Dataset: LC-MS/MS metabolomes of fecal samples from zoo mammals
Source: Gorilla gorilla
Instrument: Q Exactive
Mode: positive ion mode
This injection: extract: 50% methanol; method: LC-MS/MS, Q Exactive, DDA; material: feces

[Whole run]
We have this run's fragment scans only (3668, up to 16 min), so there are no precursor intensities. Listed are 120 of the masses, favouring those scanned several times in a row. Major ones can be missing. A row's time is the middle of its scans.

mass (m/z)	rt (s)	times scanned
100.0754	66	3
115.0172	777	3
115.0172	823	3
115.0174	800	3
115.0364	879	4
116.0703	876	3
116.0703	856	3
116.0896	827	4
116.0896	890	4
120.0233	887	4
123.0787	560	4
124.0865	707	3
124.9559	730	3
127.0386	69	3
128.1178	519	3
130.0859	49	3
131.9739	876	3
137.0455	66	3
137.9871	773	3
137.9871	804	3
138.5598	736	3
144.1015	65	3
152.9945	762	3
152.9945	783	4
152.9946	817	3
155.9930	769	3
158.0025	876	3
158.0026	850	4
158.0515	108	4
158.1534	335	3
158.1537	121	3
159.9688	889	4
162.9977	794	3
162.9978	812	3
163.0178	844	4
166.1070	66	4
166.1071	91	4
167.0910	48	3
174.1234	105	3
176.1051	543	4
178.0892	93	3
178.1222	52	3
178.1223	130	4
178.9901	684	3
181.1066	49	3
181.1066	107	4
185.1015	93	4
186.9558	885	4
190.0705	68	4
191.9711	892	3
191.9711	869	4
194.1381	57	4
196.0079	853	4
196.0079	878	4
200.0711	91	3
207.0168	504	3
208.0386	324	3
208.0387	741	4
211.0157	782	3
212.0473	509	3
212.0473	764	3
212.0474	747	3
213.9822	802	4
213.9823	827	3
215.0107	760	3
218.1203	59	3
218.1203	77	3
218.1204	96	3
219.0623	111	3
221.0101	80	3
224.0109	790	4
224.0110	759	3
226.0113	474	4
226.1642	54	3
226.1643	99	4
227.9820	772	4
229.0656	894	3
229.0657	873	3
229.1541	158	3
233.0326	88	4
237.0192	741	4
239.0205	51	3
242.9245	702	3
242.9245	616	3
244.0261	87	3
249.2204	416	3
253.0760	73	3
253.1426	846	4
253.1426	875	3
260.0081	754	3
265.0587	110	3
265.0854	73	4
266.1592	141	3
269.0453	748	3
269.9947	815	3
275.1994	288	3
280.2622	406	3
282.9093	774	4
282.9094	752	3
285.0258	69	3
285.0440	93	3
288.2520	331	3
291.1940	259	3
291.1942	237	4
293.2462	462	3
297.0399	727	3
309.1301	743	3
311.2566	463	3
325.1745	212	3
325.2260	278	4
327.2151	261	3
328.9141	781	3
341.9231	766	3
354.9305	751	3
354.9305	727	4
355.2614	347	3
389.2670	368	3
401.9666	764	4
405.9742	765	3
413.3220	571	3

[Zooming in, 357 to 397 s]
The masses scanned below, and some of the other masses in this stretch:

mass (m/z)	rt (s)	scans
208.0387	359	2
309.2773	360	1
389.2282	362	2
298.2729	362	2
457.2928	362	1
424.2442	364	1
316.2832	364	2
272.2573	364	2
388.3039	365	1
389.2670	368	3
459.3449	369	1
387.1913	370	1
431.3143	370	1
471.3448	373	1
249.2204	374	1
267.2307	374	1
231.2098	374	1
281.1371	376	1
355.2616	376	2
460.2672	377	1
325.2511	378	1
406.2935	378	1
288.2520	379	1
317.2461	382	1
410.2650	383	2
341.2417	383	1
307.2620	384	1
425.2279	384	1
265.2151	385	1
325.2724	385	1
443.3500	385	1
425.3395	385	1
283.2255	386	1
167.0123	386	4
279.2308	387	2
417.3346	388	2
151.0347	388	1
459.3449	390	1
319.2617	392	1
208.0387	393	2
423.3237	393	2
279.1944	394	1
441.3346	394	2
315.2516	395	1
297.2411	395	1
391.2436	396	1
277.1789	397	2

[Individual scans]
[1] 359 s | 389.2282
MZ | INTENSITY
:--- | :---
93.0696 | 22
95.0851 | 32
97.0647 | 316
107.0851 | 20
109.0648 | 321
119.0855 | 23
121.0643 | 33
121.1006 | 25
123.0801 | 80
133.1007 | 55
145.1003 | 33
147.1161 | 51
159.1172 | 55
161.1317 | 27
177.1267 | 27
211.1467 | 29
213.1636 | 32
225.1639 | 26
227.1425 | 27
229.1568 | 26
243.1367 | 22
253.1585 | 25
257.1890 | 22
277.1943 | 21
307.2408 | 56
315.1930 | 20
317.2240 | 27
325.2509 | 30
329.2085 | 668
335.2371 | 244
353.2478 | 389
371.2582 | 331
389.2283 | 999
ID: Likely formula C21H34O5 ([M+Na]+, ion C21H34NaO5+). Confidence 0.93.
Assigned peaks:
- 95.0851: C7H11+
- 97.0647: C6H9O+
- 109.0648: C7H9O+
- 121.0643: C8H9O+
- 123.0801: C8H11O+
- 133.1007: C10H13+
- 145.1003: C11H13+
- 147.1161: C11H15+
- 159.1172: C12H15+
- 161.1317: C12H17+
- 177.1267: C12H17O+
- 213.1636: C16H21+
- 329.2085: C19H30NaO3+ (C2H4O2 lost)
- 389.2283: precursor

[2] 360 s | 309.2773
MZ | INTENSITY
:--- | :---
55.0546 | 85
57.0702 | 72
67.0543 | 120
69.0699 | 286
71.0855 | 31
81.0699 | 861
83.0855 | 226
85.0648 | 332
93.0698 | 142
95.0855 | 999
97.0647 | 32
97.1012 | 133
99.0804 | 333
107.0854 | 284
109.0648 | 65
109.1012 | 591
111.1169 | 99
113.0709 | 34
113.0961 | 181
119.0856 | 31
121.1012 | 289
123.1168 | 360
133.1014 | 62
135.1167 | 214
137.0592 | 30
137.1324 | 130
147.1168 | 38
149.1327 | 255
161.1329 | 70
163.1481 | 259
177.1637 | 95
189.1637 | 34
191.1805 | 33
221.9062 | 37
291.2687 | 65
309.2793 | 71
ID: Ion formula C20H37O2+; adduct and structure open. Confidence 1.00. Class: Fatty Acyls.
Assigned peaks:
- 55.0546: C4H7+
- 57.0702: C4H9+
- 67.0543: C5H7+
- 69.0699: C5H9+
- 81.0699: C6H9+
- 83.0855: C6H11+
- 85.0648: C5H9O+
- 93.0698: C7H9+
- 95.0855: C7H11+
- 97.1012: C7H13+
- 99.0804: C6H11O+
- 107.0854: C8H11+
- 109.0648: C7H9O+
- 109.1012: C8H13+
- 111.1169: C8H15+ (C12H22O2 lost)
- 113.0961: C7H13O+ (C13H24O lost)
- 121.1012: C9H13+ (C11H24O2 lost)
- 123.1168: C9H15+ (C11H22O2 lost)
- 133.1014: C10H13+
- 135.1167: C10H15+ (C10H22O2 lost)
- 137.1324: C10H17+ (C10H20O2 lost)
- 149.1327: C11H17+ (C9H20O2 lost)
- 161.1329: C12H17+
- 163.1481: C12H19+ (C8H18O2 lost)
- 177.1637: C13H21+ (C7H16O2 lost)
- 291.2687: C20H35O+ (H2O lost)
- 309.2793: precursor

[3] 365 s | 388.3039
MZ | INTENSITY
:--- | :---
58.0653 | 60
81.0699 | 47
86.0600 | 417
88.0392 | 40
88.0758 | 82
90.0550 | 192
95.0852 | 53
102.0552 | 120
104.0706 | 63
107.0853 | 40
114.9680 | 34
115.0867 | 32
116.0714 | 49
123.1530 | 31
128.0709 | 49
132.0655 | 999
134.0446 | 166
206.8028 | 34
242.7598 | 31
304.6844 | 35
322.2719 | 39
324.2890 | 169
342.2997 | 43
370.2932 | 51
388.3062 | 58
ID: Likely formula C21H41NO5 ([M+H]+, ion C21H42NO5+). Confidence 0.83.
Assigned peaks:
- 58.0653: C3H8N+
- 81.0699: C6H9+
- 86.0600: C4H8NO+
- 88.0392: C3H6NO2+
- 88.0758: C4H10NO+
- 90.0550: C3H8NO2+
- 95.0852: C7H11+
- 102.0552: C4H8NO2+
- 104.0706: C4H10NO2+
- 107.0853: C8H11+
- 116.0714: C5H10NO2+
- 128.0709: C6H10NO2+
- 132.0655: C5H10NO3+
- 134.0446: C4H8NO4+
- 324.2890: C20H38NO2+ (CH2O2 + H2O lost)
- 342.2997: C20H40NO3+ (CH2O2 lost)
- 388.3062: precursor

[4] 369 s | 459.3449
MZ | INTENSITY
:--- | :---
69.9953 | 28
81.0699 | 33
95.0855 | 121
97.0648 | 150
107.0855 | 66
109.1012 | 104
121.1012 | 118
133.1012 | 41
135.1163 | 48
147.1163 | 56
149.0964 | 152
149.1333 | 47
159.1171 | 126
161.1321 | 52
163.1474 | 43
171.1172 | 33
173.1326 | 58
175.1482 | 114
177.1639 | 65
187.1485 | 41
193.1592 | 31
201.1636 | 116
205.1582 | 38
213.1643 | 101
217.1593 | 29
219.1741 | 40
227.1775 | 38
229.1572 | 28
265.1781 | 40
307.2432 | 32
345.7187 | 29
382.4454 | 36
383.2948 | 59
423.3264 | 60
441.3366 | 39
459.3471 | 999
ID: Ion formula C29H47O4+; adduct and structure open. Confidence 1.00.
Assigned peaks:
- 81.0699: C6H9+
- 95.0855: C7H11+
- 97.0648: C6H9O+
- 107.0855: C8H11+
- 109.1012: C8H13+
- 121.1012: C9H13+
- 133.1012: C10H13+
- 135.1163: C10H15+
- 147.1163: C11H15+
- 149.0964: C10H13O+
- 149.1333: C11H17+
- 159.1171: C12H15+
- 161.1321: C12H17+
- 163.1474: C12H19+
- 171.1172: C13H15+
- 173.1326: C13H17+
- 175.1482: C13H19+
- 177.1639: C13H21+
- 187.1485: C14H19+
- 193.1592: C13H21O+
- 201.1636: C15H21+
- 205.1582: C14H21O+
- 213.1643: C16H21+
- 217.1593: C15H21O+
- 219.1741: C15H23O+
- 383.2948: C26H39O2+ (C3H8O2 lost)
- 423.3264: C29H43O2+ (2 H2O lost)
- 441.3366: C29H45O3+ (H2O lost)
- 459.3471: precursor

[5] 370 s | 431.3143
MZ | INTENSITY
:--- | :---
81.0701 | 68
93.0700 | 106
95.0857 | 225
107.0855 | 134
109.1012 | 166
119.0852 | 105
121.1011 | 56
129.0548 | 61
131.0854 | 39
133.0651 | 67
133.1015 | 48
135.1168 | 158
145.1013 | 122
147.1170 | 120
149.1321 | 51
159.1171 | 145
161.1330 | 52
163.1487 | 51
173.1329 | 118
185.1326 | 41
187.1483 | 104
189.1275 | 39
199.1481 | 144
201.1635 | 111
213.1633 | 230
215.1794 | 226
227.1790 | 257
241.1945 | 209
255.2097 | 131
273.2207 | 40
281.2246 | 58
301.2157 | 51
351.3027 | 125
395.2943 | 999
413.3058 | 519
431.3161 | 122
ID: Level 3: related to the [M+H-2H2O]+ ion of 5beta-Bufol, CC(CCCC(C)(O)CO)C1CCC2C3C(O)CC4CC(O)CCC4(C)C3CC(O)C12C, with +O -H2 (+13.9793 Da). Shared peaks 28, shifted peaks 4. That gives C27H43O4+. The scaffold is a hypothesis.
Assigned peaks:
- 95.0857: C7H11+
- 107.0855: C8H11+
- 109.1012: C8H13+
- 119.0852: C9H11+
- 121.1011: C9H13+
- 131.0854: C10H11+
- 133.0651: C9H9O+
- 133.1015: C10H13+
- 135.1168: C10H15+
- 145.1013: C11H13+
- 147.1170: C11H15+
- 149.1321: C11H17+
- 159.1171: C12H15+
- 161.1330: C12H17+
- 173.1329: C13H17+
- 185.1326: C14H17+
- 187.1483: C14H19+
- 189.1275: C13H17O+
- 199.1481: C15H19+
- 201.1635: C15H21+
- 213.1633: C16H21+
- 215.1794: C16H23+
- 227.1790: C17H23+
- 241.1945: C18H25+ (C9H18O4 lost)
- 255.2097: C19H27+ (C8H16O4 lost)
- 273.2207: C19H29O+ (C8H14O3 lost)
- 301.2157: C20H29O2+ (C7H14O2 lost)
- 395.2943: C27H39O2+ (2 H2O lost)
- 413.3058: C27H41O3+ (H2O lost)
- 431.3161: precursor

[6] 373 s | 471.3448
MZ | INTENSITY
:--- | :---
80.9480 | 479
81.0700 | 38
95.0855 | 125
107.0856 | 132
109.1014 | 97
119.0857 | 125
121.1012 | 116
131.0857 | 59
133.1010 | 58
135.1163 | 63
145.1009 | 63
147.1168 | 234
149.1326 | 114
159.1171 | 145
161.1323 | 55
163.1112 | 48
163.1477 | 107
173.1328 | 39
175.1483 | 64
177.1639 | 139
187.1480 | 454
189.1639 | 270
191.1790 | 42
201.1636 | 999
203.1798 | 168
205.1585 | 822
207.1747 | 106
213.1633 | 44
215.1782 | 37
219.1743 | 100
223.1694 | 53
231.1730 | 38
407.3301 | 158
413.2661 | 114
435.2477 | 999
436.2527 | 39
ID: Ion formula C30H47O4+; adduct and structure open. Confidence 1.00. Class: Prenol lipids.
Assigned peaks:
- 95.0855: C7H11+
- 107.0856: C8H11+
- 109.1014: C8H13+
- 119.0857: C9H11+
- 121.1012: C9H13+
- 131.0857: C10H11+
- 133.1010: C10H13+
- 135.1163: C10H15+
- 145.1009: C11H13+
- 147.1168: C11H15+
- 149.1326: C11H17+
- 159.1171: C12H15+
- 161.1323: C12H17+
- 163.1112: C11H15O+
- 163.1477: C12H19+
- 175.1483: C13H19+
- 177.1639: C13H21+
- 187.1480: C14H19+
- 189.1639: C14H21+
- 191.1790: C14H23+
- 201.1636: C15H21+
- 203.1798: C15H23+
- 205.1585: C14H21O+
- 207.1747: C14H23O+
- 213.1633: C16H21+
- 219.1743: C15H23O+
- 223.1694: C14H23O2+
- 407.3301: C29H43O+ (CH2O2 + H2O lost)

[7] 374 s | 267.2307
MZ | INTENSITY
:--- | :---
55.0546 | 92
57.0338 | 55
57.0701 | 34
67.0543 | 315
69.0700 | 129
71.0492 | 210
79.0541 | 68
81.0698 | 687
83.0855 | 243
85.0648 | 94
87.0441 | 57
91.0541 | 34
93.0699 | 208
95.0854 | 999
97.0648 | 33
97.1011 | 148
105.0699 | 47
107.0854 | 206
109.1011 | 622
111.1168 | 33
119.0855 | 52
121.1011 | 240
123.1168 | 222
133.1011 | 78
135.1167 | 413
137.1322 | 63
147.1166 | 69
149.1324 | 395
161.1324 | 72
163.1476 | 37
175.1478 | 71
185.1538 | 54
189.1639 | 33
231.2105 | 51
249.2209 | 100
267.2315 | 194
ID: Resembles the [M+H]+ spectrum of FA 20:2 (m/z 309.2788); the precursor differs by -C3H6. (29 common, 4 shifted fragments) Likely C17H30O2, observed as [M+H]+. Likely change: C3H6 fewer (shorter chain). The link is tentative.
Assigned peaks:
- 55.0546: C4H7+
- 57.0338: C3H5O+
- 67.0543: C5H7+
- 69.0700: C5H9+ (C12H22O2 lost)
- 79.0541: C6H7+ (C11H24O2 lost)
- 81.0698: C6H9+ (C11H22O2 lost)
- 83.0855: C6H11+ (C11H20O2 lost)
- 85.0648: C5H9O+ (C12H22O lost)
- 91.0541: C7H7+
- 93.0699: C7H9+ (C10H22O2 lost)
- 95.0854: C7H11+ (C10H20O2 lost)
- 97.0648: C6H9O+ (C11H22O lost)
- 97.1011: C7H13+ (C10H18O2 lost)
- 105.0699: C8H9+
- 107.0854: C8H11+ (C9H20O2 lost)
- 109.1011: C8H13+ (C9H18O2 lost)
- 111.1168: C8H15+ (C9H16O2 lost)
- 119.0855: C9H11+
- 121.1011: C9H13+ (C8H18O2 lost)
- 123.1168: C9H15+ (C8H16O2 lost)
- 133.1011: C10H13+
- 135.1167: C10H15+ (C7H16O2 lost)
- 137.1322: C10H17+ (C7H14O2 lost)
- 149.1324: C11H17+ (C6H14O2 lost)
- 163.1476: C12H19+ (C5H12O2 lost)
- 189.1639: C14H21+
- 231.2105: C17H27+ (2 H2O lost)
- 249.2209: C17H29O+ (H2O lost)
- 267.2315: precursor

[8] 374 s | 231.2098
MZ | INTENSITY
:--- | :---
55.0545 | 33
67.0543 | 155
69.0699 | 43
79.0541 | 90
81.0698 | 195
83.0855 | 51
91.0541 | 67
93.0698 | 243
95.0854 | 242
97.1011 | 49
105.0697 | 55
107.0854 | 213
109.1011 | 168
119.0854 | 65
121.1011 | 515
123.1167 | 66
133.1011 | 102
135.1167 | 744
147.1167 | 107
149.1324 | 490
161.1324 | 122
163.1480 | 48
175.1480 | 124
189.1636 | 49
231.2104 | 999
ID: Elutes with scan 7, and together they fit one molecule, C17H30O2, as [M+H]+ there and [M+H-2H2O]+ here. The ion is then C17H27+.
Ranked candidates for C17H28O [M+H-H2O]+:
- OC1(C2CCC3CCCCC3C2)C2CCCCC21, p=0.09
- 8-(cyclohepten-1-yl)spiro[4.5]decan-8-ol, OC1(C2=CCCCCC2)CCC2(CCCC2)CC1, p=0.05
- di(cycloocten-1-yl)methanol, OC(C1=CCCCCCC1)C1=CCCCCCC1, p=0.04
- not listed, p=0.82
Assigned peaks:
- 55.0545: C4H7+ (C13H20 lost)
- 67.0543: C5H7+ (C12H20 lost)
- 69.0699: C5H9+ (C12H18 lost)
- 79.0541: C6H7+ (C11H20 lost)
- 81.0698: C6H9+ (C11H18 lost)
- 83.0855: C6H11+ (C11H16 lost)
- 91.0541: C7H7+ (C10H20 lost)
- 93.0698: C7H9+ (C10H18 lost)
- 95.0854: C7H11+ (C10H16 lost)
- 97.1011: C7H13+ (C10H14 lost)
- 105.0697: C8H9+ (C9H18 lost)
- 107.0854: C8H11+ (C9H16 lost)
- 109.1011: C8H13+ (C9H14 lost)
- 119.0854: C9H11+ (C8H16 lost)
- 121.1011: C9H13+ (C8H14 lost)
- 123.1167: C9H15+ (C8H12 lost)
- 133.1011: C10H13+ (C7H14 lost)
- 135.1167: C10H15+ (C7H12 lost)
- 147.1167: C11H15+ (C6H12 lost)
- 149.1324: C11H17+ (C6H10 lost)
- 161.1324: C12H17+ (C5H10 lost)
- 163.1480: C12H19+ (C5H8 lost)
- 175.1480: C13H19+ (C4H8 lost)
- 189.1636: C14H21+ (C3H6 lost)
- 231.2104: precursor

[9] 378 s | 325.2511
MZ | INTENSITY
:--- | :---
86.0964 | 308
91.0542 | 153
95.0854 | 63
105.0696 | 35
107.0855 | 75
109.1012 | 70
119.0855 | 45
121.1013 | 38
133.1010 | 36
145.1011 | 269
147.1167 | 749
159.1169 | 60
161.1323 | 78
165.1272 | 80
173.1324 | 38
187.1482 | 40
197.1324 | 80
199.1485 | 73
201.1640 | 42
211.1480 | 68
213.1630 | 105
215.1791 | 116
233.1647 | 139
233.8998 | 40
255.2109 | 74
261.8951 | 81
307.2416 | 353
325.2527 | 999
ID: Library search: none. Formula: undetermined. Precursor loses H2O to 307.2416. Low-mass fragments fit 173.1324 C13H17+, 165.1272 C11H17O+, 161.1323 C12H17+, 159.1169 C12H15+, 147.1167 C11H15+, 145.1011 C11H13+, 121.1013 C9H13+, 119.0855 C9H11+, 109.1012 C8H13+, 107.0855 C8H11+, 95.0854 C7H11+, 91.0542 C7H7+, 86.0964 C5H12N+. Often a marker: 91.0542 (benzyl or tropylium), 86.0964 (leucine or isoleucine immonium); isomers are possible.

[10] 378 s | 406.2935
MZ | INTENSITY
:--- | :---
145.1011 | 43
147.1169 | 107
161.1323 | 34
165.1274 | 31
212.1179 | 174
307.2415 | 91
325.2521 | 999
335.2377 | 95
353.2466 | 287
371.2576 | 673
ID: [M+NH4]+ of C24H36O4, probably 3,12-Diketocholanic acid, CC(CCC(=O)O)C1CCC2C3CCC4CC(=O)CCC4(C)C3CC(=O)C12C. Confidence 0.71. Class: Steroids and steroid derivatives.
Ranked candidates for C24H36O4 [M+NH4]+:
- 3,12-Diketocholanic acid, CC(CCC(=O)O)C1CCC2C3CCC4CC(=O)CCC4(C)C3CC(=O)C12C, p=0.71
- 3,7-Diketocholanic acid, CC(CCC(=O)O)C1CCC2C3C(=O)CC4CC(=O)CCC4(C)C3CCC12C, p=0.05
- not listed, p=0.24
Assigned peaks:
- 145.1011: C11H13+
- 147.1169: C11H15+
- 307.2415: C23H31+
- 325.2521: C23H33O+
- 335.2377: C24H31O+
- 353.2466: C24H33O2+ (2 H2O + NH3 lost)
- 371.2576: C24H35O3+ (H2O + NH3 lost)

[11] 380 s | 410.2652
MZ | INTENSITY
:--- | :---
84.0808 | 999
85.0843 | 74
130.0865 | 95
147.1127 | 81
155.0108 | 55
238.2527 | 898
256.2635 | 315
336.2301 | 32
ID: Probably LPE O-14:1, C19H40NO6P, as [M+H]+. Confidence 0.88.
Assigned peaks:
- 84.0808: C5H10N+
- 130.0865: C6H12NO2+
- 155.0108: C3H8O5P+
- 238.2527: C16H32N+ (C3H9O6P lost)
- 256.2635: C16H34NO+ (C3H7O5P lost)

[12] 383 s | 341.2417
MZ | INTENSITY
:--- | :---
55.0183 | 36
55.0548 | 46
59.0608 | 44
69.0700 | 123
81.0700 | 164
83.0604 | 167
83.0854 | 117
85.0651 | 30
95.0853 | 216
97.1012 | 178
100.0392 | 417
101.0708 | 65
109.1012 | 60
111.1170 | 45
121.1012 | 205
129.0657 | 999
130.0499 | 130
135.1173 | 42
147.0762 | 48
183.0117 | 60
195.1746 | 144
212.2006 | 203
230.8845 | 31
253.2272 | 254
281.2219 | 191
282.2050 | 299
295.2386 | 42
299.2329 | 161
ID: Likely formula C18H32N2O4 ([M+H]+, ion C18H33N2O4+). Confidence 0.75. Class: Carboxylic acids and derivatives.
Assigned peaks:
- 55.0548: C4H7+
- 59.0608: C2H7N2+
- 69.0700: C5H9+
- 81.0700: C6H9+
- 83.0604: C4H7N2+
- 83.0854: C6H11+
- 95.0853: C7H11+
- 97.1012: C7H13+
- 100.0392: C4H6NO2+
- 101.0708: C4H9N2O+
- 109.1012: C8H13+
- 111.1170: C8H15+
- 121.1012: C9H13+
- 129.0657: C5H9N2O2+
- 130.0499: C5H8NO3+
- 135.1173: C10H15+
- 147.0762: C5H11N2O3+ (C13H22O lost)
- 195.1746: C13H23O+ (C5H10N2O3 lost)
- 212.2006: C13H26NO+ (C5H7NO3 lost)
- 253.2272: C15H29N2O+ (C3H4O3 lost)
- 281.2219: C16H29N2O2+ (C2H4O2 lost)
- 295.2386: C17H31N2O2+ (CH2O2 lost)
- 299.2329: C16H31N2O3+ (C2H2O lost)

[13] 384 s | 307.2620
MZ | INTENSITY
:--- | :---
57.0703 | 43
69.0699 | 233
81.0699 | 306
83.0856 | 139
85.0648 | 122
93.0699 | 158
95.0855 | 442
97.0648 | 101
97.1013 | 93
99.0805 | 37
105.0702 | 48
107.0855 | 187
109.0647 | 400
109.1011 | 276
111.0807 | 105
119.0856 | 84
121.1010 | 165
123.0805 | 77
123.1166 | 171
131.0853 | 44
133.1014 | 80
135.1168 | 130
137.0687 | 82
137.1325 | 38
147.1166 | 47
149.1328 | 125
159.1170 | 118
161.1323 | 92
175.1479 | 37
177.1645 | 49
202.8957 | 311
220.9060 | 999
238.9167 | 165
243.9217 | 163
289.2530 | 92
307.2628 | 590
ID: Ion formula C20H35O2+; adduct and structure open. Confidence 1.00.
Assigned peaks:
- 57.0703: C4H9+
- 69.0699: C5H9+
- 81.0699: C6H9+
- 83.0856: C6H11+
- 85.0648: C5H9O+
- 93.0699: C7H9+
- 95.0855: C7H11+
- 97.0648: C6H9O+
- 97.1013: C7H13+
- 105.0702: C8H9+
- 107.0855: C8H11+
- 109.0647: C7H9O+ (C13H26O lost)
- 109.1011: C8H13+ (C12H22O2 lost)
- 111.0807: C7H11O+ (C13H24O lost)
- 119.0856: C9H11+ (C11H24O2 lost)
- 121.1010: C9H13+ (C11H22O2 lost)
- 123.0805: C8H11O+ (C12H24O lost)
- 123.1166: C9H15+ (C11H20O2 lost)
- 131.0853: C10H11+
- 133.1014: C10H13+ (C10H22O2 lost)
- 135.1168: C10H15+ (C10H20O2 lost)
- 147.1166: C11H15+ (C9H20O2 lost)
- 149.1328: C11H17+ (C9H18O2 lost)
- 159.1170: C12H15+
- 161.1323: C12H17+ (C8H18O2 lost)
- 177.1645: C13H21+ (C7H14O2 lost)
- 289.2530: C20H33O+ (H2O lost)
- 307.2628: precursor

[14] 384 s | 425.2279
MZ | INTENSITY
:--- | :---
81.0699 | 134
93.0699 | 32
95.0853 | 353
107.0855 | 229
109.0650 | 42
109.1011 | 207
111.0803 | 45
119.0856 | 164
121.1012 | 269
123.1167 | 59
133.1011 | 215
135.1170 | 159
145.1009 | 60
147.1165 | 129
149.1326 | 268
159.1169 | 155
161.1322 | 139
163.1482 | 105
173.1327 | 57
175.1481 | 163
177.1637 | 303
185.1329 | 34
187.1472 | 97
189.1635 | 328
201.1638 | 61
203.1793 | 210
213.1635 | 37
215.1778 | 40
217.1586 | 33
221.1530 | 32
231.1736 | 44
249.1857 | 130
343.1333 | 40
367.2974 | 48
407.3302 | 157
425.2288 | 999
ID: Likely formula C24H34O5 ([M+Na]+, ion C24H34NaO5+). Confidence 0.75.
Ranked candidates for C24H34O5 [M+Na]+:
- Gamabufotalin, CC12CCC(O)CC1CCC1C2C(O)CC2(C)C(c3ccc(=O)oc3)CCC12O, p=0.08
- Telocinobufagin, CC12CCC(O)CC1(O)CCC1C2CCC2(C)C(c3ccc(=O)oc3)CCC12O, p=0.04
- CC12CCC(O)CC1CCC1C2CCC2(C)C(C34C=CC(=O)OC3O4)CCC12O, p=0.04
- not listed, p=0.84
Assigned peaks:
- 81.0699: C6H9+
- 93.0699: C7H9+
- 95.0853: C7H11+
- 107.0855: C8H11+
- 109.0650: C7H9O+
- 109.1011: C8H13+
- 111.0803: C7H11O+
- 119.0856: C9H11+
- 121.1012: C9H13+
- 123.1167: C9H15+
- 133.1011: C10H13+
- 135.1170: C10H15+
- 145.1009: C11H13+
- 147.1165: C11H15+
- 149.1326: C11H17+
- 159.1169: C12H15+
- 161.1322: C12H17+
- 163.1482: C12H19+
- 173.1327: C13H17+
- 175.1481: C13H19+
- 177.1637: C13H21+
- 185.1329: C14H17+
- 187.1472: C14H19+
- 189.1635: C14H21+
- 201.1638: C15H21+
- 203.1793: C15H23+
- 213.1635: C16H21+
- 217.1586: C15H21O+
- 221.1530: C14H21O2+
- 231.1736: C16H23O+ (C8H11NaO4 lost)
- 249.1857: C16H25O2+ (C8H9NaO3 lost)
- 425.2288: precursor

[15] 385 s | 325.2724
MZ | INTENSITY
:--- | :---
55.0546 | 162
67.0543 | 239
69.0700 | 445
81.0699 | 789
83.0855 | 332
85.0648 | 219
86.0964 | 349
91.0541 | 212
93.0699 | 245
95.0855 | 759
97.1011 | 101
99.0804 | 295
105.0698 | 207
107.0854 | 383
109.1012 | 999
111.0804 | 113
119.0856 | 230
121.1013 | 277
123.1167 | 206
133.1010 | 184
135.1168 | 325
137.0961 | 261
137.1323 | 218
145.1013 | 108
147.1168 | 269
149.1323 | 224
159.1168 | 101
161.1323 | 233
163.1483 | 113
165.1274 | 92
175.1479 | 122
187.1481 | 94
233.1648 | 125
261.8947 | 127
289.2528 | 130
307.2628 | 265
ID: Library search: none. Formula: undetermined. Precursor loses H2O to 307.2628, 2 H2O to 289.2528. Low-mass fragments fit 165.1274 C11H17O+, 163.1483 C12H19+, 149.1323 C11H17+, 137.1323 C10H17+, 137.0961 C9H13O+, 135.1168 C10H15+, 123.1167 C9H15+, 121.1013 C9H13+, 119.0856 C9H11+, 111.0804 C7H11O+, 109.1012 C8H13+, 107.0854 C8H11+, 105.0698 C8H9+, 99.0804 C6H11O+, 97.1011 C7H13+, 95.0855 C7H11+, 93.0699 C7H9+, 91.0541 C7H7+, 86.0964 C5H12N+, 85.0648 C5H9O+, 83.0855 C6H11+, 81.0699 C6H9+, 69.0700 C5H9+, 67.0543 C5H7+, 55.0546 C4H7+. Often a marker: 91.0541 (benzyl or tropylium), 86.0964 (leucine or isoleucine immonium); isomers are possible.

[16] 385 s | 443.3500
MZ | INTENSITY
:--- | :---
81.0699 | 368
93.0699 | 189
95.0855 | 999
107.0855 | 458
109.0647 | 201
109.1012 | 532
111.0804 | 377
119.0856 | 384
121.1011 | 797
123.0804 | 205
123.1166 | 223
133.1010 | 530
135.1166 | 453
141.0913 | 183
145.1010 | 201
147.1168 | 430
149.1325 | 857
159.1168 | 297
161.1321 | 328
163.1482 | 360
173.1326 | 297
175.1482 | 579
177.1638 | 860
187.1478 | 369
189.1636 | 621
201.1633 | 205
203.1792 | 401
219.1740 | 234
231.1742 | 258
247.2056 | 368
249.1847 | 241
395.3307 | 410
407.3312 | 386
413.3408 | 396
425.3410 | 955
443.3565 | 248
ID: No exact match. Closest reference: Soyaspongenol C, CC1(C)C=CC2(C)CCC3(C)C(=CCC4C5(C)CCC(O)C(C)(CO)C5CCC43C)C2C1 ([M+H]+ 441.3727), shifted by +1.9793 (+O -CH2). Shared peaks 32, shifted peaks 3. So [M+H]+ of C29H46O3. The formula is firmer than the structure.
Assigned peaks:
- 81.0699: C6H9+
- 93.0699: C7H9+
- 95.0855: C7H11+
- 107.0855: C8H11+
- 109.0647: C7H9O+
- 109.1012: C8H13+
- 111.0804: C7H11O+
- 119.0856: C9H11+
- 121.1011: C9H13+
- 123.0804: C8H11O+
- 123.1166: C9H15+
- 133.1010: C10H13+
- 135.1166: C10H15+
- 145.1010: C11H13+
- 147.1168: C11H15+
- 149.1325: C11H17+
- 159.1168: C12H15+
- 161.1321: C12H17+
- 163.1482: C12H19+
- 173.1326: C13H17+
- 175.1482: C13H19+
- 177.1638: C13H21+
- 187.1478: C14H19+
- 189.1636: C14H21+
- 201.1633: C15H21+
- 203.1792: C15H23+
- 219.1740: C15H23O+
- 231.1742: C16H23O+
- 247.2056: C17H27O+ (C12H20O2 lost)
- 249.1847: C16H25O2+ (C13H22O lost)
- 425.3410: C29H45O2+ (H2O lost)
- 443.3565: precursor

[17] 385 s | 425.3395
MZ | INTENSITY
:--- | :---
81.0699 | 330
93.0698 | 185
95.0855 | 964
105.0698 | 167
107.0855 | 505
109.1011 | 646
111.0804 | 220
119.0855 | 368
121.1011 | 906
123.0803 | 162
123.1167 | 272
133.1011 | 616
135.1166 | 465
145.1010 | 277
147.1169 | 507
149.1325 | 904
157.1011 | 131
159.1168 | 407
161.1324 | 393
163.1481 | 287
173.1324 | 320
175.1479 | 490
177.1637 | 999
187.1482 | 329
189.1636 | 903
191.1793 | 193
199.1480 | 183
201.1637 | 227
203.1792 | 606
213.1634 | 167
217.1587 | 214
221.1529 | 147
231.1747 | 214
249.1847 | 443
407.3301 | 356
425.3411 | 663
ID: Elutes with scan 16, and the two masses fit one molecule, C29H46O3, as [M+H]+ there and [M+H-H2O]+ here. That would make the ion C29H45O2+.
Assigned peaks:
- 81.0699: C6H9+
- 93.0698: C7H9+
- 95.0855: C7H11+
- 105.0698: C8H9+
- 107.0855: C8H11+
- 109.1011: C8H13+
- 111.0804: C7H11O+
- 119.0855: C9H11+
- 121.1011: C9H13+
- 123.0803: C8H11O+
- 123.1167: C9H15+
- 133.1011: C10H13+
- 135.1166: C10H15+
- 145.1010: C11H13+
- 147.1169: C11H15+
- 149.1325: C11H17+
- 159.1168: C12H15+
- 161.1324: C12H17+
- 163.1481: C12H19+
- 173.1324: C13H17+
- 175.1479: C13H19+
- 177.1637: C13H21+
- 187.1482: C14H19+
- 189.1636: C14H21+
- 199.1480: C15H19+
- 201.1637: C15H21+
- 203.1792: C15H23+
- 217.1587: C15H21O+
- 221.1529: C14H21O2+
- 249.1847: C16H25O2+ (C13H20 lost)
- 407.3301: C29H43O+ (H2O lost)
- 425.3411: precursor

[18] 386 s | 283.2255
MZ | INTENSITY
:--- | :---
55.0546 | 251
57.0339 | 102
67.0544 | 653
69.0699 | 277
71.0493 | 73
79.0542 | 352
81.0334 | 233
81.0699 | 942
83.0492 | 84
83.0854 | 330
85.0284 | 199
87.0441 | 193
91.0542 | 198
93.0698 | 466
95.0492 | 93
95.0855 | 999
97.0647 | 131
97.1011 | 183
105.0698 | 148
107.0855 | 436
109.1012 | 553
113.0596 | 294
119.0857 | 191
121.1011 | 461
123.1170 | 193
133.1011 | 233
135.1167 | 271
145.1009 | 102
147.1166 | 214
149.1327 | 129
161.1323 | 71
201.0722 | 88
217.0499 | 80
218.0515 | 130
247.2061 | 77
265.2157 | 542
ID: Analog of FA 20:3;O2; mass difference -56.0262, -C3H4O. (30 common, 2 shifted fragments) Ion C17H31O3+, neutral C17H30O3. The scaffold is a hypothesis.
Assigned peaks:
- 55.0546: C4H7+
- 57.0339: C3H5O+
- 67.0544: C5H7+
- 69.0699: C5H9+
- 79.0542: C6H7+
- 81.0334: C5H5O+
- 81.0699: C6H9+
- 83.0854: C6H11+
- 85.0284: C4H5O2+ (C13H26O lost)
- 91.0542: C7H7+
- 93.0698: C7H9+ (C10H22O3 lost)
- 95.0492: C6H7O+ (C11H24O2 lost)
- 95.0855: C7H11+ (C10H20O3 lost)
- 97.0647: C6H9O+ (C11H22O2 lost)
- 97.1011: C7H13+ (C10H18O3 lost)
- 105.0698: C8H9+
- 107.0855: C8H11+ (C9H20O3 lost)
- 109.1012: C8H13+ (C9H18O3 lost)
- 119.0857: C9H11+
- 121.1011: C9H13+ (C8H18O3 lost)
- 123.1170: C9H15+ (C8H16O3 lost)
- 133.1011: C10H13+
- 135.1167: C10H15+ (C7H16O3 lost)
- 145.1009: C11H13+
- 147.1166: C11H15+
- 149.1327: C11H17+ (C6H14O3 lost)
- 247.2061: C17H27O+ (2 H2O lost)

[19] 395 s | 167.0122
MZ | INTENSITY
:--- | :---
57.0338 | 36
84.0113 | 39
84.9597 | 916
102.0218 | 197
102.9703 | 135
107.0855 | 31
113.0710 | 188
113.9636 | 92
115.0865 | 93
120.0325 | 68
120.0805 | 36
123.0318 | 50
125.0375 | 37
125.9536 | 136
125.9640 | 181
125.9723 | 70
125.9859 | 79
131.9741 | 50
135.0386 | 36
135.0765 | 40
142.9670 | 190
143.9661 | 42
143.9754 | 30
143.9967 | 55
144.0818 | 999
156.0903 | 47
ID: Likely calcium adduct ion: CaC5H7N2O2+. Confidence 0.60.

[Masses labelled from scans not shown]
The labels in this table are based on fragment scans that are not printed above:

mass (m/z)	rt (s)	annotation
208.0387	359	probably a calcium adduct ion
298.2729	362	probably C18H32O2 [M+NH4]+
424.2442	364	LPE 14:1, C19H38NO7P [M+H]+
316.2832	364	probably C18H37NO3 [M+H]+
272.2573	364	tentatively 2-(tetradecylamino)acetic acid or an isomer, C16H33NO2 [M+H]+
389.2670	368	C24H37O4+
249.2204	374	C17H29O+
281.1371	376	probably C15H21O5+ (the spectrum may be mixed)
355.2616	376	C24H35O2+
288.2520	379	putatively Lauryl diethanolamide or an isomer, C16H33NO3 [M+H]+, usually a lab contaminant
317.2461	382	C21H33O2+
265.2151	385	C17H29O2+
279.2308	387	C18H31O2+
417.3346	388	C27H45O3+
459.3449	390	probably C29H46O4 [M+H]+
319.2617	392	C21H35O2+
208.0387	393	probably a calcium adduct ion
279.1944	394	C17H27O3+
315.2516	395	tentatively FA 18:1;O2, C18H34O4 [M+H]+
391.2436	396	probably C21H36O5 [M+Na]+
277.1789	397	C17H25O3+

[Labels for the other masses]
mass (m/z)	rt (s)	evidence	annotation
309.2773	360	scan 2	C20H37O2+
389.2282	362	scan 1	probably C21H34O5 [M+Na]+
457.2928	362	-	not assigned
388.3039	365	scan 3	probably C21H41NO5 [M+H]+
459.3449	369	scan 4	C29H47O4+
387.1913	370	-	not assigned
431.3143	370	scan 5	C27H43O4+
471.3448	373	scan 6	C30H47O4+
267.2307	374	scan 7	probably C17H30O2 [M+H]+
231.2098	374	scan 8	C17H27+
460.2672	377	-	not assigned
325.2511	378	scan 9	not assigned
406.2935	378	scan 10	likely 3,12-Diketocholanic acid, C24H36O4 [M+NH4]+
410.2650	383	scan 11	likely LPE O-14:1, C19H40NO6P [M+H]+
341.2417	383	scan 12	probably C18H32N2O4 [M+H]+
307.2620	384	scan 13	C20H35O2+
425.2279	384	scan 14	probably C24H34O5 [M+Na]+
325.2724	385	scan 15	not assigned
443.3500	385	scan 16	probably C29H46O3 [M+H]+
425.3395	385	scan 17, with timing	probably [M+H-H2O]+ of the molecule that gives 443.3500 (C29H46O3)
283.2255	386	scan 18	C17H31O3+
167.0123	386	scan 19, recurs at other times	probably a calcium adduct ion (perhaps background, or a peak's tail)
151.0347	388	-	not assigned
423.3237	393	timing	probably [M+H-2H2O]+ of the molecule that gives 459.3449 (C29H46O4)
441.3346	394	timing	probably [M+H-H2O]+ of the molecule that gives 459.3449 (C29H46O4)
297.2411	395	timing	probably [M+H-H2O]+ of the molecule that gives 315.2516 (tentatively FA 18:1;O2)

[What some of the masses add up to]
- At 385 s, 2 masses probably come from one molecule, C29H46O3: 443.3500 [M+H]+ and 425.3395 [M+H-H2O]+.
- At 390 s, 3 masses probably come from one molecule, C29H46O4: 459.3449 [M+H]+, 441.3346 [M+H-H2O]+ and 423.3237 [M+H-2H2O]+.
- At 395 s, 2 masses probably come from one molecule, tentatively FA 18:1;O2 (C18H34O4): 315.2516 [M+H]+ and 297.2411 [M+H-H2O]+.